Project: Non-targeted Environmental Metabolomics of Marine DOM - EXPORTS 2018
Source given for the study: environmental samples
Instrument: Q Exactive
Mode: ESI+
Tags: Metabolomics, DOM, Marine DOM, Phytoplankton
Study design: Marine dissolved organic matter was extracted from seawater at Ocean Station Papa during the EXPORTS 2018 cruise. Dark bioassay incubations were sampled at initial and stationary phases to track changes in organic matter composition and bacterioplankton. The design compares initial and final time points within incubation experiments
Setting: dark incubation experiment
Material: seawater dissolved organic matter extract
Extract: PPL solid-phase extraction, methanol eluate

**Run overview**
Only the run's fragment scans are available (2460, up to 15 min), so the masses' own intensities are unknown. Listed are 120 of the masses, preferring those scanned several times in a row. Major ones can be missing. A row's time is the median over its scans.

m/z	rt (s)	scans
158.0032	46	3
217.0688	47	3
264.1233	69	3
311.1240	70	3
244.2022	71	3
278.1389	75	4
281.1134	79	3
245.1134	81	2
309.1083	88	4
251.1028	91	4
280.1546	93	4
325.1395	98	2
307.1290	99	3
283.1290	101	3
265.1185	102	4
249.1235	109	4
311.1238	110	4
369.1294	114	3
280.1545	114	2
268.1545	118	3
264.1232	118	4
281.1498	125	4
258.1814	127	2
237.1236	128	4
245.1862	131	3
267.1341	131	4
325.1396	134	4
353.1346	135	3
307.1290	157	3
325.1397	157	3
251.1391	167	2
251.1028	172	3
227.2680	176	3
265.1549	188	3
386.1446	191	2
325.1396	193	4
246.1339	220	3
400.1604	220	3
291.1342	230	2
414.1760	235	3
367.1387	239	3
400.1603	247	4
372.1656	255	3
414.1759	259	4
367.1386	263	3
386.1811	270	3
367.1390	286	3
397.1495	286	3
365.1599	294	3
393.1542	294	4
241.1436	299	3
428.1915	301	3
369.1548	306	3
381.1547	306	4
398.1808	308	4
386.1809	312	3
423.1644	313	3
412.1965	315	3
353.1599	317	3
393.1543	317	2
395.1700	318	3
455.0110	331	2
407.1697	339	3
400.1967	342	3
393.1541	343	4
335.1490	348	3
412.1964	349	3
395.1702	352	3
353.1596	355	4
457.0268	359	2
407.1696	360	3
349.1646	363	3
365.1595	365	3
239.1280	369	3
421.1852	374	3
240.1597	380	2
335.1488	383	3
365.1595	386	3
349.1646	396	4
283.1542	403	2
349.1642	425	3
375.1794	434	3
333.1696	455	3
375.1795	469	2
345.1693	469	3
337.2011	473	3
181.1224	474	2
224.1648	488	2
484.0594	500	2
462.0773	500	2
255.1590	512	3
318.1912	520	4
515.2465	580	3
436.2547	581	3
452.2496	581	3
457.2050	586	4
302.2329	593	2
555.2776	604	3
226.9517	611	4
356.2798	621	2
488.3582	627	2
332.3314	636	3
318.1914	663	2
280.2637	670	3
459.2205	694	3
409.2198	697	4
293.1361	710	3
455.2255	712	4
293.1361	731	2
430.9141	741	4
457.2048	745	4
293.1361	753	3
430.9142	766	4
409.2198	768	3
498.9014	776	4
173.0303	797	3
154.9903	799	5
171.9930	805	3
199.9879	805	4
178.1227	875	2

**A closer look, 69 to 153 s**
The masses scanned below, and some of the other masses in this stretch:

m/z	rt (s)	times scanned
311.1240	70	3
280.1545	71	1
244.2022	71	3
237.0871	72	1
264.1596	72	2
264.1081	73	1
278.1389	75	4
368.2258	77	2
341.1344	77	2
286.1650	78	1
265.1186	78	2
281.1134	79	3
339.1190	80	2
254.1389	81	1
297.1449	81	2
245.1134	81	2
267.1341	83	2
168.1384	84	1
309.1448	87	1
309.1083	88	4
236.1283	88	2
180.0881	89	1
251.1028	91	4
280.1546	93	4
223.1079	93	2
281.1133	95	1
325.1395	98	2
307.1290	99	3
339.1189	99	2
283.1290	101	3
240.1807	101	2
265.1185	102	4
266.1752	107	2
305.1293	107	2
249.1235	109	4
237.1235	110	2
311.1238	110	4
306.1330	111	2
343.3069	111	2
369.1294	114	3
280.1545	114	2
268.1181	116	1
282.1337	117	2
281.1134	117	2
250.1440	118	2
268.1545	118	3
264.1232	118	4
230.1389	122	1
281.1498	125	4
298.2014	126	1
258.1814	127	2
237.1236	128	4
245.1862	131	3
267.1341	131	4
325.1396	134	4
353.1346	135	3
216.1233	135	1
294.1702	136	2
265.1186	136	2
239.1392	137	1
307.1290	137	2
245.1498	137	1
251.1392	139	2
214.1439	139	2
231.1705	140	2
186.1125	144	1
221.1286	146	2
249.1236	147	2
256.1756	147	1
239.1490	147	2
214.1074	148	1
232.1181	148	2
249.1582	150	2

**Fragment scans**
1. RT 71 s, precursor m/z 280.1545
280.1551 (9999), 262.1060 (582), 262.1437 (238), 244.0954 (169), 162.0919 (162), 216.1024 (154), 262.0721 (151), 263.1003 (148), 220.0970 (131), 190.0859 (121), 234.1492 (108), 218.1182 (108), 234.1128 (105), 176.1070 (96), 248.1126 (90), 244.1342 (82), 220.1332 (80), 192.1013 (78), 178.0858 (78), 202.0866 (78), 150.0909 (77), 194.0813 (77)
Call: Best ion formula, uncertain: C15H22NO4+. (p = 0.80).
Peak assignments: 280.1551: C15H22NO4+ (precursor); 262.1437: C15H20NO3+ (loss of H2O); 244.1342: C15H18NO2+ (loss of 2 H2O); 234.1492: C14H20NO2+ (loss of CH2O2); 234.1128: C13H16NO3+ (loss of C2H6O); 220.1332: C13H18NO2+ (loss of C2H4O2); 220.0970: C12H14NO3+ (loss of C3H8O); 218.1182: C13H16NO2+ (loss of C2H6O2); 216.1024: C13H14NO2+; 202.0866: C12H12NO2+; 194.0813: C10H12NO3+ (loss of C5H10O); 192.1013: C11H14NO2+ (loss of C4H8O2); 190.0859: C11H12NO2+ (loss of C4H10O2); 178.0858: C10H12NO2+; 176.1070: C11H14NO+; 162.0919: C10H12NO+; 150.0909: C9H12NO+

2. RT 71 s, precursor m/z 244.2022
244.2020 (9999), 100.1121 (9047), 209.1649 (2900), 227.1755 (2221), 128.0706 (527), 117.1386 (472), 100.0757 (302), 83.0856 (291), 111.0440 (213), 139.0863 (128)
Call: [M+H]+ of C12H25N3O2; best candidate, uncertain: N'-(6-aminohexyl)hexanediamide, NCCCCCCNC(=O)CCCCC(N)=O. (p = 0.52).
Peak assignments: 244.2020: C12H26N3O2+ (precursor); 227.1755: C12H23N2O2+ (loss of NH3); 209.1649: C12H21N2O+ (loss of H2O + NH3); 128.0706: C6H10NO2+; 117.1386: C6H17N2+; 100.1121: C6H14N+
Structure candidates for C12H25N3O2 [M+H]+, most likely first: N'-(6-aminohexyl)hexanediamide, NCCCCCCNC(=O)CCCCC(N)=O: 0.52; something else: 0.48

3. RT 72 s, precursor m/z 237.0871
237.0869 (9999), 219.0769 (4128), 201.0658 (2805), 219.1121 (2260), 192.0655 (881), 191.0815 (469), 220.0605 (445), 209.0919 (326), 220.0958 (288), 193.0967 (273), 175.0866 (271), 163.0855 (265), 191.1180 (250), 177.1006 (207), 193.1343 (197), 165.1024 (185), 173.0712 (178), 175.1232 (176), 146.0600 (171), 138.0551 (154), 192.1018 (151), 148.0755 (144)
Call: C11H13N2O4+; most likely C11H12N2O4 as [M+H]+. No structure assigned. (p = 0.79).
Peak assignments: 237.0869: C11H13N2O4+ (precursor); 220.0605: C11H10NO4+ (loss of NH3); 219.0769: C11H11N2O3+ (loss of H2O); 209.0919: C10H13N2O3+ (loss of CO); 201.0658: C11H9N2O2+ (loss of 2 H2O); 193.0967: C10H13N2O2+ (loss of CO2); 192.0655: C10H10NO3+ (loss of CH3NO); 191.0815: C10H11N2O2+ (loss of CH2O2); 175.0866: C10H11N2O+ (loss of CH2O3); 173.0712: C10H9N2O+ (loss of CH2O2 + H2O); 165.1024: C9H13N2O+ (loss of C2O3); 146.0600: C9H8NO+ (loss of C2H5NO3)

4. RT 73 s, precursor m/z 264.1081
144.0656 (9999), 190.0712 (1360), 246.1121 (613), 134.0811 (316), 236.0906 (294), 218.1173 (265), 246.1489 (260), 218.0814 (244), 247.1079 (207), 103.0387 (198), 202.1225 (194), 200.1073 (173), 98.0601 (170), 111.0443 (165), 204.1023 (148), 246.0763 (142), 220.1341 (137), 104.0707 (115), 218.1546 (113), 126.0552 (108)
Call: C10H18NO7+; most likely C10H17NO7 as [M+H]+. No structure assigned. (p = 0.78).
Peak assignments: 190.0712: C7H12NO5+ (loss of C3H6O2); 144.0656: C6H10NO3+
Structure candidates for C10H17NO7 [M+H]+, most likely first: CC(O)C(NC(CCCC(=O)O)C(=O)O)C(=O)O: 0.10; 2-acetamido-5-(2,3-dihydroxypropoxy)-5-oxopentanoic acid, CC(=O)NC(CCC(=O)OCC(O)CO)C(=O)O: 0.08; something else: 0.82

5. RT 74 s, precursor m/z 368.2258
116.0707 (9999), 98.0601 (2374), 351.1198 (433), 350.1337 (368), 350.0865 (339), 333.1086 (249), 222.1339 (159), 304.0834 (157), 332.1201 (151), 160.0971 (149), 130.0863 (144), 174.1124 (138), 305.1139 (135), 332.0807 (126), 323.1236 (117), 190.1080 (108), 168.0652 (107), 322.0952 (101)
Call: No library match. Candidate ion formulas, none certain: C20H34NO3S+, score 0.63. The first would be C20H33NO3S as [M+H]+. Assuming C20H34NO3S+: assigned product ions: 116.0707 C5H10NO2+, 98.0601 C5H8NO+.

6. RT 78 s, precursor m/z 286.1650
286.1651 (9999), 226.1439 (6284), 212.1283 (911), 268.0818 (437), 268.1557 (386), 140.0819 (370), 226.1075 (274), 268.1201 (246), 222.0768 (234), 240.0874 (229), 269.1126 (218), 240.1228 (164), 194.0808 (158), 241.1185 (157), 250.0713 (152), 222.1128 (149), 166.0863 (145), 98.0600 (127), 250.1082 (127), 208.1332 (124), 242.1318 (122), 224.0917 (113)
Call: Composition C14H24NO5+; not identified further. (p = 0.99).
Peak assignments: 286.1651: C14H24NO5+ (precursor); 226.1439: C12H20NO3+ (loss of C2H4O2); 226.1075: C11H16NO4+ (loss of C3H8O); 212.1283: C11H18NO3+ (loss of C3H6O2)

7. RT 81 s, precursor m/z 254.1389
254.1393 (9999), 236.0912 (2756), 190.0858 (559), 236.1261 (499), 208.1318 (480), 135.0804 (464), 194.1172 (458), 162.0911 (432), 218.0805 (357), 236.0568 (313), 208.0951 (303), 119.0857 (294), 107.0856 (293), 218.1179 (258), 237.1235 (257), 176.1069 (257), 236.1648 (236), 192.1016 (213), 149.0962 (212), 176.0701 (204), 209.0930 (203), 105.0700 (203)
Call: Best ion formula, uncertain: C13H20NO4+.

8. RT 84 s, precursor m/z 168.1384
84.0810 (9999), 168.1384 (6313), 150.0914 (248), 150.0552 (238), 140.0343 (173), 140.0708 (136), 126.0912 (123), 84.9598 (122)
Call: C10H18NO+; most likely C10H17NO as [M+H]+. No structure assigned. (p = 0.73).
Peak assignments: 168.1384: C10H18NO+ (precursor); 84.0810: C5H10N+ (loss of C5H8O)
Structure candidates for C10H17NO [M+H]+, most likely first: 3-methyl-N-pent-4-ynylbutanamide, C#CCCCNC(=O)CC(C)C: 0.05; N-pent-4-ynylpentanamide, C#CCCCNC(=O)CCCC: 0.05; something else: 0.90

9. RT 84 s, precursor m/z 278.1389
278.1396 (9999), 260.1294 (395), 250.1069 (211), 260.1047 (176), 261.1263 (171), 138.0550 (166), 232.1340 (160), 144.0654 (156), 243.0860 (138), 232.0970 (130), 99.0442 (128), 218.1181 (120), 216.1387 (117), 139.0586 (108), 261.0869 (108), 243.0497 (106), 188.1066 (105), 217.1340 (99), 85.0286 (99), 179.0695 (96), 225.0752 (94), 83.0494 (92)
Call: C15H20NO4+; most likely C15H19NO4 as [M+H]+. No structure assigned. (p = 0.79).
Peak assignments: 278.1396: C15H20NO4+ (precursor); 260.1047: C15H16O4+•; 250.1069: C13H16NO4+ (loss of C2H4); 232.1340: C14H18NO2+ (loss of CH2O2); 232.0970: C13H14NO3+ (loss of C2H6O); 218.1181: C13H16NO2+ (loss of C2H4O2); 216.1387: C14H18NO+ (loss of CH2O3); 188.1066: C12H14NO+ (loss of C3H6O3); 179.0695: C10H11O3+ (loss of C5H9NO); 144.0654: C6H10NO3+; 138.0550: C7H8NO2+; 99.0442: C5H7O2+; 85.0286: C4H5O2+; 83.0494: C5H7O+

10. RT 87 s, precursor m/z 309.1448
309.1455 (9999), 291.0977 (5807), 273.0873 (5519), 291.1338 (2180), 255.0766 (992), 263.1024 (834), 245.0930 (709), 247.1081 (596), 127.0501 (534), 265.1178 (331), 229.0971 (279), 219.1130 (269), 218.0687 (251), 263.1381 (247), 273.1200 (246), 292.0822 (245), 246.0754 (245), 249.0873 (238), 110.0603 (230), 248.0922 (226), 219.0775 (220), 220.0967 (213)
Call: Composition C15H21N2O5+; not identified further. A better scan would help confirm this.

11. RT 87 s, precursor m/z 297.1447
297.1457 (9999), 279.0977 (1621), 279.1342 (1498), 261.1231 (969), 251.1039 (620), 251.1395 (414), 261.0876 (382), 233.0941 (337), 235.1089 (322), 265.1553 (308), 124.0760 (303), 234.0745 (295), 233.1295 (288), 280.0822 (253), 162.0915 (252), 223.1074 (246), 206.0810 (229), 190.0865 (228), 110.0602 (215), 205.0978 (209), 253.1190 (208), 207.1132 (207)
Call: Composition C14H21N2O5+; not identified further. This ion alone may not settle the call. (p = 0.92).
Peak assignments: 297.1457: C14H21N2O5+ (precursor); 279.1342: C14H19N2O4+ (loss of H2O); 261.1231: C14H17N2O3+ (loss of 2 H2O); 253.1190: C12H17N2O4+ (loss of C2H4O); 251.1395: C13H19N2O3+ (loss of CH2O2); 233.1295: C13H17N2O2+ (loss of CH2O2 + H2O); 223.1074: C11H15N2O3+ (loss of C3H6O2); 207.1132: C11H15N2O2+ (loss of C3H6O3); 206.0810: C11H12NO3+ (loss of C3H9NO2); 205.0978: C11H13N2O2+ (loss of C3H8O3); 190.0865: C11H12NO2+; 162.0915: C10H12NO+; 124.0760: C7H10NO+; 110.0602: C6H8NO+

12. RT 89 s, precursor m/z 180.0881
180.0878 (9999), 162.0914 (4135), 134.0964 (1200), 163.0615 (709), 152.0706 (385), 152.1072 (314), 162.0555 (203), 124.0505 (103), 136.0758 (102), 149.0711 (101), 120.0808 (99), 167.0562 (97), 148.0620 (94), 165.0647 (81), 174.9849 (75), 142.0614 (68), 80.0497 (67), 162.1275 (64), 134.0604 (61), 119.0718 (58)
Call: Best ion formula, uncertain: C7H10N5O+. A better scan would help confirm this.

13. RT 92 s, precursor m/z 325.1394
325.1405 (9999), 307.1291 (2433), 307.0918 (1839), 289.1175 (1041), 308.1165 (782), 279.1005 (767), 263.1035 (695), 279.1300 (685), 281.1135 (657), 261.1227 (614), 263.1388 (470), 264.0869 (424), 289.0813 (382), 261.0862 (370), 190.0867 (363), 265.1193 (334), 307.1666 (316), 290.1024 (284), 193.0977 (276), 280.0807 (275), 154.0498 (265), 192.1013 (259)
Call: C15H21N2O6+; most likely C15H20N2O6 as [M+H]+. No structure assigned. (p = 0.73).
Peak assignments: 325.1405: C15H21N2O6+ (precursor); 307.1291: C15H19N2O5+ (loss of H2O); 290.1024: C15H16NO5+ (loss of H2O + NH3); 289.1175: C15H17N2O4+ (loss of 2 H2O); 281.1135: C13H17N2O5+ (loss of C2H4O); 265.1193: C13H17N2O4+ (loss of C2H4O2); 264.0869: C13H14NO5+ (loss of C2H7NO); 263.1388: C14H19N2O3+ (loss of CH2O3); 263.1035: C13H15N2O4+ (loss of C2H6O2); 261.1227: C14H17N2O3+ (loss of CH2O2 + H2O); 193.0977: C10H13N2O2+; 192.1013: C11H14NO2+; 190.0867: C11H12NO2+; 154.0498: C7H8NO3+

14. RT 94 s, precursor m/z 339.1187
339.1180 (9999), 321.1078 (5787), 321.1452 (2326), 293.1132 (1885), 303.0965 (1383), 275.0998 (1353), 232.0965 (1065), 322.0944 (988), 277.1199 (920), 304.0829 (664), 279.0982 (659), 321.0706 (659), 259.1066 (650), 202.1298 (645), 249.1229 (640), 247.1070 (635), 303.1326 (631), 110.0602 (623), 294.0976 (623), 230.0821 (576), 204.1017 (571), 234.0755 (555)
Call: C15H19N2O7+; most likely C15H18N2O7 as [M+H]+. No structure assigned. (p = 0.86).
Peak assignments: 339.1180: C15H19N2O7+ (precursor); 321.1078: C15H17N2O6+ (loss of H2O); 294.0976: C14H16NO6+ (loss of CH3NO); 293.1132: C14H17N2O5+ (loss of CH2O2); 279.0982: C13H15N2O5+ (loss of C2H4O2); 275.0998: C11H17NO7+•; 249.1229: C13H17N2O3+ (loss of C2H2O4); 247.1070: C13H15N2O3+ (loss of C2H4O4); 234.0755: C12H12NO4+; 232.0965: C13H14NO3+; 230.0821: C13H12NO3+; 204.1017: C12H14NO2+; 110.0602: C6H8NO+

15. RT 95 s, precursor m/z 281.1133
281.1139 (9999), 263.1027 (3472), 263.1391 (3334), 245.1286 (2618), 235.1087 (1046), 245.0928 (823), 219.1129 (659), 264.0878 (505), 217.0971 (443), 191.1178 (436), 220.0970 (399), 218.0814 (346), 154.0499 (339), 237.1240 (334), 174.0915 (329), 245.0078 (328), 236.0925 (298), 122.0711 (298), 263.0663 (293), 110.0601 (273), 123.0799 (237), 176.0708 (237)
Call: Composition C13H17N2O5+; not identified further. A better scan would help confirm this. (p = 0.93).
Peak assignments: 281.1139: C13H17N2O5+ (precursor); 264.0878: C13H14NO5+ (loss of NH3); 263.1027: C13H15N2O4+ (loss of H2O); 245.0928: C13H13N2O3+ (loss of 2 H2O); 237.1240: C12H17N2O3+ (loss of CO2); 236.0925: C12H14NO4+ (loss of CH3NO); 235.1087: C12H15N2O3+ (loss of CH2O2); 220.0970: C12H14NO3+ (loss of CH3NO2); 219.1129: C12H15N2O2+ (loss of CH2O3); 218.0814: C12H12NO3+ (loss of CH5NO2); 217.0971: C12H13N2O2+ (loss of CH2O2 + H2O); 191.1178: C11H15N2O+ (loss of C2H2O4); 176.0708: C10H10NO2+; 174.0915: C11H12NO+; 154.0499: C7H8NO3+; 110.0601: C6H8NO+

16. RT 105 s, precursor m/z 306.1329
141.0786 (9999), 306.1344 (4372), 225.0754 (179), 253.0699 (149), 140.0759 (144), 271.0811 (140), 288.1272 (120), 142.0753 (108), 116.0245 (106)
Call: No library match. Candidate ion formulas, none certain: C16H20NO5+, score 0.21.

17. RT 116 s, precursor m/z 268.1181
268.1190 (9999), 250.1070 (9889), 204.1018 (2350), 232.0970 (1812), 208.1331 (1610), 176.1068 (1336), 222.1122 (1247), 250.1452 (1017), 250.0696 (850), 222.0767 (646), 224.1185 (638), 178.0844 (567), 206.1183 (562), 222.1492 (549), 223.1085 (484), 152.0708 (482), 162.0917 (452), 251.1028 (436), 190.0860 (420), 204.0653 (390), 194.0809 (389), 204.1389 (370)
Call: C13H18NO5+; most likely C13H17NO5 as [M+H]+. No structure assigned. (p = 0.93).
Peak assignments: 268.1190: C13H18NO5+ (precursor); 250.1070: C13H16NO4+ (loss of H2O); 232.0970: C13H14NO3+ (loss of 2 H2O); 222.1122: C12H16NO3+ (loss of CH2O2); 222.0767: C11H12NO4+ (loss of C2H6O); 206.1183: C12H16NO2+ (loss of CH2O3); 204.1018: C12H14NO2+ (loss of CH2O2 + H2O); 190.0860: C11H12NO2+ (loss of C2H6O3); 176.1068: C11H14NO+ (loss of C2H4O4); 162.0917: C10H12NO+; 152.0708: C8H10NO2+

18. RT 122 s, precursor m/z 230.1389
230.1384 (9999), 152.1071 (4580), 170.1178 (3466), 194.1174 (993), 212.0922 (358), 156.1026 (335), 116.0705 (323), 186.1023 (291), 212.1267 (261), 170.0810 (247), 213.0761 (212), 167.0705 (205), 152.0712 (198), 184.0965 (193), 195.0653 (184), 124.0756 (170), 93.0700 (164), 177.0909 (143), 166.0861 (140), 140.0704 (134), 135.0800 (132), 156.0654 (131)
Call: C11H20NO4+; most likely C11H19NO4 as [M+H]+. No structure assigned. (p = 0.87).
Peak assignments: 230.1384: C11H20NO4+ (precursor); 194.1174: C11H16NO2+ (loss of 2 H2O); 184.0965: C9H14NO3+ (loss of C2H6O); 170.1178: C9H16NO2+ (loss of C2H4O2); 170.0810: C8H12NO3+ (loss of C3H8O); 167.0705: C9H11O3+; 156.1026: C8H14NO2+ (loss of C3H6O2); 152.1071: C9H14NO+ (loss of C2H6O3); 152.0712: C8H10NO2+; 116.0705: C5H10NO2+

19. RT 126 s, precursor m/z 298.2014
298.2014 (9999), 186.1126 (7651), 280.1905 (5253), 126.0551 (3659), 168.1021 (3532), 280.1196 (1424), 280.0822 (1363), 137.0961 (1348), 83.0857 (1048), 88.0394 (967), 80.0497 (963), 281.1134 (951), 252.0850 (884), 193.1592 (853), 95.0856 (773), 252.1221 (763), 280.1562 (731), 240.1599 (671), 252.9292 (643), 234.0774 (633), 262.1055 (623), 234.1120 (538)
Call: Composition C16H28NO4+; not identified further. (p = 1.00).
Peak assignments: 298.2014: C16H28NO4+ (precursor); 280.1905: C16H26NO3+ (loss of H2O); 240.1599: C13H22NO3+ (loss of C3H6O); 193.1592: C13H21O+; 186.1126: C9H16NO3+; 168.1021: C9H14NO2+; 137.0961: C9H13O+; 126.0551: C6H8NO2+; 95.0856: C7H11+; 88.0394: C3H6NO2+; 83.0857: C6H11+; 80.0497: C5H6N+

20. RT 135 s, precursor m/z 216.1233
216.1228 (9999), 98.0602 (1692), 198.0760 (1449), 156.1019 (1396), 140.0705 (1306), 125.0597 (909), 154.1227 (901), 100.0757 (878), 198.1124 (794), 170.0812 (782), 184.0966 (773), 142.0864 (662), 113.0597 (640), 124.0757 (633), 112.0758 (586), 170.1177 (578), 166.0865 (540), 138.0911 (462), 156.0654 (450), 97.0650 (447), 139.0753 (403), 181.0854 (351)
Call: Composition C10H18NO4+; not identified further. (p = 1.00).
Peak assignments: 216.1228: C10H18NO4+ (precursor); 198.1124: C10H16NO3+ (loss of H2O); 184.0966: C9H14NO3+ (loss of CH4O); 181.0854: C10H13O3+ (loss of H2O + NH3); 170.1177: C9H16NO2+ (loss of CH2O2); 170.0812: C8H12NO3+ (loss of C2H6O); 166.0865: C9H12NO2+; 156.1019: C8H14NO2+ (loss of C2H4O2); 156.0654: C7H10NO3+ (loss of C3H8O); 154.1227: C9H16NO+ (loss of CH2O3); 142.0864: C7H12NO2+ (loss of C3H6O2); 140.0705: C7H10NO2+ (loss of C3H8O2); 139.0753: C8H11O2+ (loss of C2H7NO2); 138.0911: C8H12NO+ (loss of C2H6O3); 125.0597: C7H9O2+ (loss of C3H9NO2); 124.0757: C7H10NO+ (loss of C3H8O3); 113.0597: C6H9O2+; 112.0758: C6H10NO+; 100.0757: C5H10NO+; 98.0602: C5H8NO+; 97.0650: C6H9O+

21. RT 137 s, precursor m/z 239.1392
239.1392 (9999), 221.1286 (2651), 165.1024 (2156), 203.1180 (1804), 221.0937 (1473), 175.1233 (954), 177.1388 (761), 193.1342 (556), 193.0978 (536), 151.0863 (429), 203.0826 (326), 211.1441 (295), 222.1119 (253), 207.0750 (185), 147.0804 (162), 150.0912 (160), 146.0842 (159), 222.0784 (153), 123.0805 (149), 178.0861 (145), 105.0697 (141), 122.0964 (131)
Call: Composition C12H19N2O3+; not identified further. (p = 0.99).
Peak assignments: 239.1392: C12H19N2O3+ (precursor); 222.1119: C12H16NO3+ (loss of NH3); 221.1286: C12H17N2O2+ (loss of H2O); 211.1441: C11H19N2O2+ (loss of CO); 203.1180: C12H15N2O+ (loss of 2 H2O); 193.1342: C11H17N2O+ (loss of CH2O2); 193.0978: C10H13N2O2+ (loss of C2H6O); 178.0861: C10H12NO2+ (loss of C2H7NO); 177.1388: C11H17N2+ (loss of CH2O3); 175.1233: C11H15N2+ (loss of CH2O2 + H2O); 165.1024: C9H13N2O+ (loss of C3H6O2); 151.0863: C8H11N2O+ (loss of C4H8O2); 150.0912: C9H12NO+ (loss of C3H7NO2); 147.0804: C10H11O+ (loss of C2H8N2O2); 122.0964: C8H12N+; 105.0697: C8H9+

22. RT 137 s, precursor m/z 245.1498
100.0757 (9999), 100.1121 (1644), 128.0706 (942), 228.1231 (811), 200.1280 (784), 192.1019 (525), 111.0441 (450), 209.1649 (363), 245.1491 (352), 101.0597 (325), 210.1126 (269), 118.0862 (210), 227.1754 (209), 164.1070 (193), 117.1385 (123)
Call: C11H21N2O4+; most likely C11H20N2O4 as [M+H]+. No structure assigned. (p = 0.76).
Peak assignments: 245.1491: C11H21N2O4+ (precursor); 228.1231: C11H18NO4+ (loss of NH3); 200.1280: C10H18NO3+ (loss of CH3NO); 192.1019: C11H14NO2+ (loss of 2 H2O + NH3); 128.0706: C6H10NO2+; 111.0441: C6H7O2+; 100.1121: C6H14N+; 100.0757: C5H10NO+

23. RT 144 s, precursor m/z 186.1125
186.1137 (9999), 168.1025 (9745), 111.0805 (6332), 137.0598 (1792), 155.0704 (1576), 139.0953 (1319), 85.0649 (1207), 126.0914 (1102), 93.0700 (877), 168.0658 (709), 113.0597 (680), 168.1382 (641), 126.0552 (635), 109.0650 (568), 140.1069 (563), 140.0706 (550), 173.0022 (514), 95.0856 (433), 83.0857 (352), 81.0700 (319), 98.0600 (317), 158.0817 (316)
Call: Composition C9H16NO3+; not identified further. (p = 1.00).
Peak assignments: 186.1137: C9H16NO3+ (precursor); 168.1025: C9H14NO2+ (loss of H2O); 155.0704: C8H11O3+ (loss of CH5N); 140.1069: C8H14NO+ (loss of CH2O2); 140.0706: C7H10NO2+ (loss of C2H6O); 137.0598: C8H9O2+; 126.0914: C7H12NO+ (loss of C2H4O2); 126.0552: C6H8NO2+ (loss of C3H8O); 113.0597: C6H9O2+ (loss of C3H7NO); 111.0805: C7H11O+ (loss of C2H5NO2); 109.0650: C7H9O+ (loss of C2H7NO2); 95.0856: C7H11+ (loss of C2H5NO3); 93.0700: C7H9+ (loss of C2H7NO3); 85.0649: C5H9O+

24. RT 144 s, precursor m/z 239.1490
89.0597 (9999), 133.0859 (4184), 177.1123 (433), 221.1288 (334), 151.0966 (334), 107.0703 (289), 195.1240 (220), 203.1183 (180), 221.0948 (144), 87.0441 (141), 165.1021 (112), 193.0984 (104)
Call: Composition C10H23O6+; not identified further. (p = 1.00). Class: Organooxygen compounds. May be an in-source fragment.
Peak assignments: 177.1123: C8H17O4+ (loss of C2H6O2); 133.0859: C6H13O3+; 89.0597: C4H9O2+

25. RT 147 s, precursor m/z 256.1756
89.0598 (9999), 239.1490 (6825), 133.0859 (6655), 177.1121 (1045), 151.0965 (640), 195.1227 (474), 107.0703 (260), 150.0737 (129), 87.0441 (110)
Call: [M+NH4]+ of C10H22O6: pentaethylene glycol, OCCOCCOCCOCCOCCO. (p = 0.91). Class: Organooxygen compounds.
Peak assignments: 239.1490: C10H23O6+ (loss of NH3); 195.1227: C8H19O5+ (*OCCOCCOCCOCCO); 177.1121: C8H17O4+ (*CCOCCOCCOCCO); 151.0965: C6H15O4+ (*OCCOCCOCCO); 133.0859: C6H13O3+ (*CCOCCOCCO); 89.0598: C4H9O2+ (*CCOCCO)
Structure candidates for C10H22O6 [M+NH4]+, most likely first: pentaethylene glycol, OCCOCCOCCOCCOCCO: 0.91; something else: 0.09

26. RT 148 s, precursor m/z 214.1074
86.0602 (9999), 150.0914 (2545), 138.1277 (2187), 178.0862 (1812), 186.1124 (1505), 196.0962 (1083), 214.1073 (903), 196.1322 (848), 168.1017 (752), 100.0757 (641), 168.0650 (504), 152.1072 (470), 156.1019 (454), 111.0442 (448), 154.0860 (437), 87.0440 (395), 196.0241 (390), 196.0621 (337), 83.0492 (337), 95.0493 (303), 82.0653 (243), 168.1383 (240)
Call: Composition C10H16NO4+; not identified further. (p = 1.00).
Peak assignments: 214.1073: C10H16NO4+ (precursor); 196.0962: C10H14NO3+ (loss of H2O); 186.1124: C9H16NO3+ (loss of CO); 178.0862: C10H12NO2+ (loss of 2 H2O); 168.1017: C9H14NO2+ (loss of CH2O2); 168.0650: C8H10NO3+ (loss of C2H6O); 156.1019: C8H14NO2+ (loss of C2H2O2); 154.0860: C8H12NO2+ (loss of C2H4O2); 152.1072: C9H14NO+ (loss of CH2O3); 150.0914: C9H12NO+ (loss of CH2O2 + H2O); 111.0442: C6H7O2+; 100.0757: C5H10NO+; 86.0602: C4H8NO+

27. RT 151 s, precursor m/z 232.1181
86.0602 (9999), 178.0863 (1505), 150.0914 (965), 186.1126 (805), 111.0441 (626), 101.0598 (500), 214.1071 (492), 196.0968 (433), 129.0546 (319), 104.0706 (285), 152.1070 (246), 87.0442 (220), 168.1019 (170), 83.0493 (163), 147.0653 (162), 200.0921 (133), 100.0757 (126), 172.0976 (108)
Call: C10H18NO5+; most likely C10H17NO5 as [M+H]+. No structure assigned. (p = 0.99). Class: Carboxylic acids and derivatives.
Peak assignments: 214.1071: C10H16NO4+ (loss of H2O); 196.0968: C10H14NO3+ (loss of 2 H2O); 186.1126: C9H16NO3+ (loss of CH2O2); 178.0863: C10H12NO2+ (loss of 3 H2O); 150.0914: C9H12NO+; 111.0441: C6H7O2+; 101.0598: C5H9O2+; 86.0602: C4H8NO+
Structure candidates for C10H17NO5 [M+H]+, most likely first: 6-(3-carboxypropylamino)-6-oxohexanoic acid, O=C(O)CCCCC(=O)NCCCC(=O)O (in silico): 0.15; something else: 0.85

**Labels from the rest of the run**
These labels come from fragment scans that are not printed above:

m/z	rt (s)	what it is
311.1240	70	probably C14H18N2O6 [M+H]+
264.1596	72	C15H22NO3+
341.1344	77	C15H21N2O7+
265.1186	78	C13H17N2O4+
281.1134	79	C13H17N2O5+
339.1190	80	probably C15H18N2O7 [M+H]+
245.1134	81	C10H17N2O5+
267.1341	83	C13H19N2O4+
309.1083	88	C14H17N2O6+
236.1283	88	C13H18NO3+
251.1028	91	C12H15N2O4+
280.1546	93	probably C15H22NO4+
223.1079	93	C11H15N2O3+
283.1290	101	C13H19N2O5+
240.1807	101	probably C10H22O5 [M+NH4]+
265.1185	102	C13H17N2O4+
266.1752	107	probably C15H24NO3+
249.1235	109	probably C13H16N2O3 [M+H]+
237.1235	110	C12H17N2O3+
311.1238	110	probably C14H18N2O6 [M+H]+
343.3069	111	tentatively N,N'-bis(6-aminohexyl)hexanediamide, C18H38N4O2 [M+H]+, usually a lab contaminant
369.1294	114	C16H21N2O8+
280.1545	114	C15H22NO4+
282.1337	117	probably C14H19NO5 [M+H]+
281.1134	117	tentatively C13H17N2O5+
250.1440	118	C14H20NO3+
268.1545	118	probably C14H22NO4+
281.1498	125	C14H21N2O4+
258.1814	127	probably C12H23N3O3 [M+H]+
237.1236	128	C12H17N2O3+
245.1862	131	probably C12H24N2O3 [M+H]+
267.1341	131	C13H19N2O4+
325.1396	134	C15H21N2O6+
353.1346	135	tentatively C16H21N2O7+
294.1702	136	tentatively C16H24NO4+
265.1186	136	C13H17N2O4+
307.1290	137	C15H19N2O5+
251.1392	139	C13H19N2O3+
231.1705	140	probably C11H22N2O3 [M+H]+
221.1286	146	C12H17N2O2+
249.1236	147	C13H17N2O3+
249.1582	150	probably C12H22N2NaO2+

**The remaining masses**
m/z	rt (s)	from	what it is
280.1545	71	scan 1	tentatively C15H22NO4+
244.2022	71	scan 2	tentatively N'-(6-aminohexyl)hexanediamide, C12H25N3O2 [M+H]+, usually a lab contaminant
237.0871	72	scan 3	probably C11H12N2O4 [M+H]+
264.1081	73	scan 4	probably C10H17NO7 [M+H]+
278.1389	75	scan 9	probably C15H19NO4 [M+H]+
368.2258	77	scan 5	unknown
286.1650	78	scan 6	C14H24NO5+
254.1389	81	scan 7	tentatively C13H20NO4+
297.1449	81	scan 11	probably C14H21N2O5+
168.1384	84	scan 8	probably C10H17NO [M+H]+
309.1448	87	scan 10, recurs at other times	probably C15H21N2O5+ (perhaps background, or a peak's tail)
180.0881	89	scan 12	tentatively C7H10N5O+
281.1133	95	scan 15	probably C13H17N2O5+
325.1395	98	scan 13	probably C15H20N2O6 [M+H]+
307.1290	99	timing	probably [M+H-H2O]+ of the molecule that gives 325.1395 (C15H20N2O6)
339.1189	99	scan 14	probably C15H18N2O7 [M+H]+
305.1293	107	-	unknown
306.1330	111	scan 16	unknown
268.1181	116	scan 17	probably C13H17NO5 [M+H]+
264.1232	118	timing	probably [M+H-H2O]+ of the molecule that gives 282.1337 (C14H19NO5)
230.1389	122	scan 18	probably C11H19NO4 [M+H]+
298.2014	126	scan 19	C16H28NO4+
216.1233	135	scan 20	C10H18NO4+
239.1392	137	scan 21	C12H19N2O3+
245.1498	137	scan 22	probably C11H20N2O4 [M+H]+
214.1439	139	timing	probably [M+H-NH3]+ of the molecule that gives 231.1705 (C11H22N2O3)
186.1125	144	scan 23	C9H16NO3+
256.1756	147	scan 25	pentaethylene glycol, C10H22O6 [M+NH4]+, usually a lab contaminant
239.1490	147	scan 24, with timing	probably [M+H]+ of the molecule that gives 256.1756 (pentaethylene glycol), usually a lab contaminant
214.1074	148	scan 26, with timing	probably [M+H-H2O]+ of the molecule that gives 232.1181 (C10H17NO5)
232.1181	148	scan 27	probably C10H17NO5 [M+H]+

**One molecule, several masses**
- At 98 s, 2 masses probably come from one molecule, C15H20N2O6: 325.1395 [M+H]+ and 307.1290 [M+H-H2O]+.
- At 117 s, 2 masses probably come from one molecule, C14H19NO5: 282.1337 [M+H]+ and 264.1232 [M+H-H2O]+.
- At 140 s, 2 masses probably come from one molecule, C11H22N2O3: 231.1705 [M+H]+ and 214.1439 [M+H-NH3]+.
- At 147 s, 2 masses probably come from one molecule, pentaethylene glycol (C10H22O6), usually a lab contaminant: 256.1756 [M+NH4]+ and 239.1490 [M+H]+.
- At 148 s, 2 masses probably come from one molecule, C10H17NO5: 232.1181 [M+H]+ and 214.1074 [M+H-H2O]+.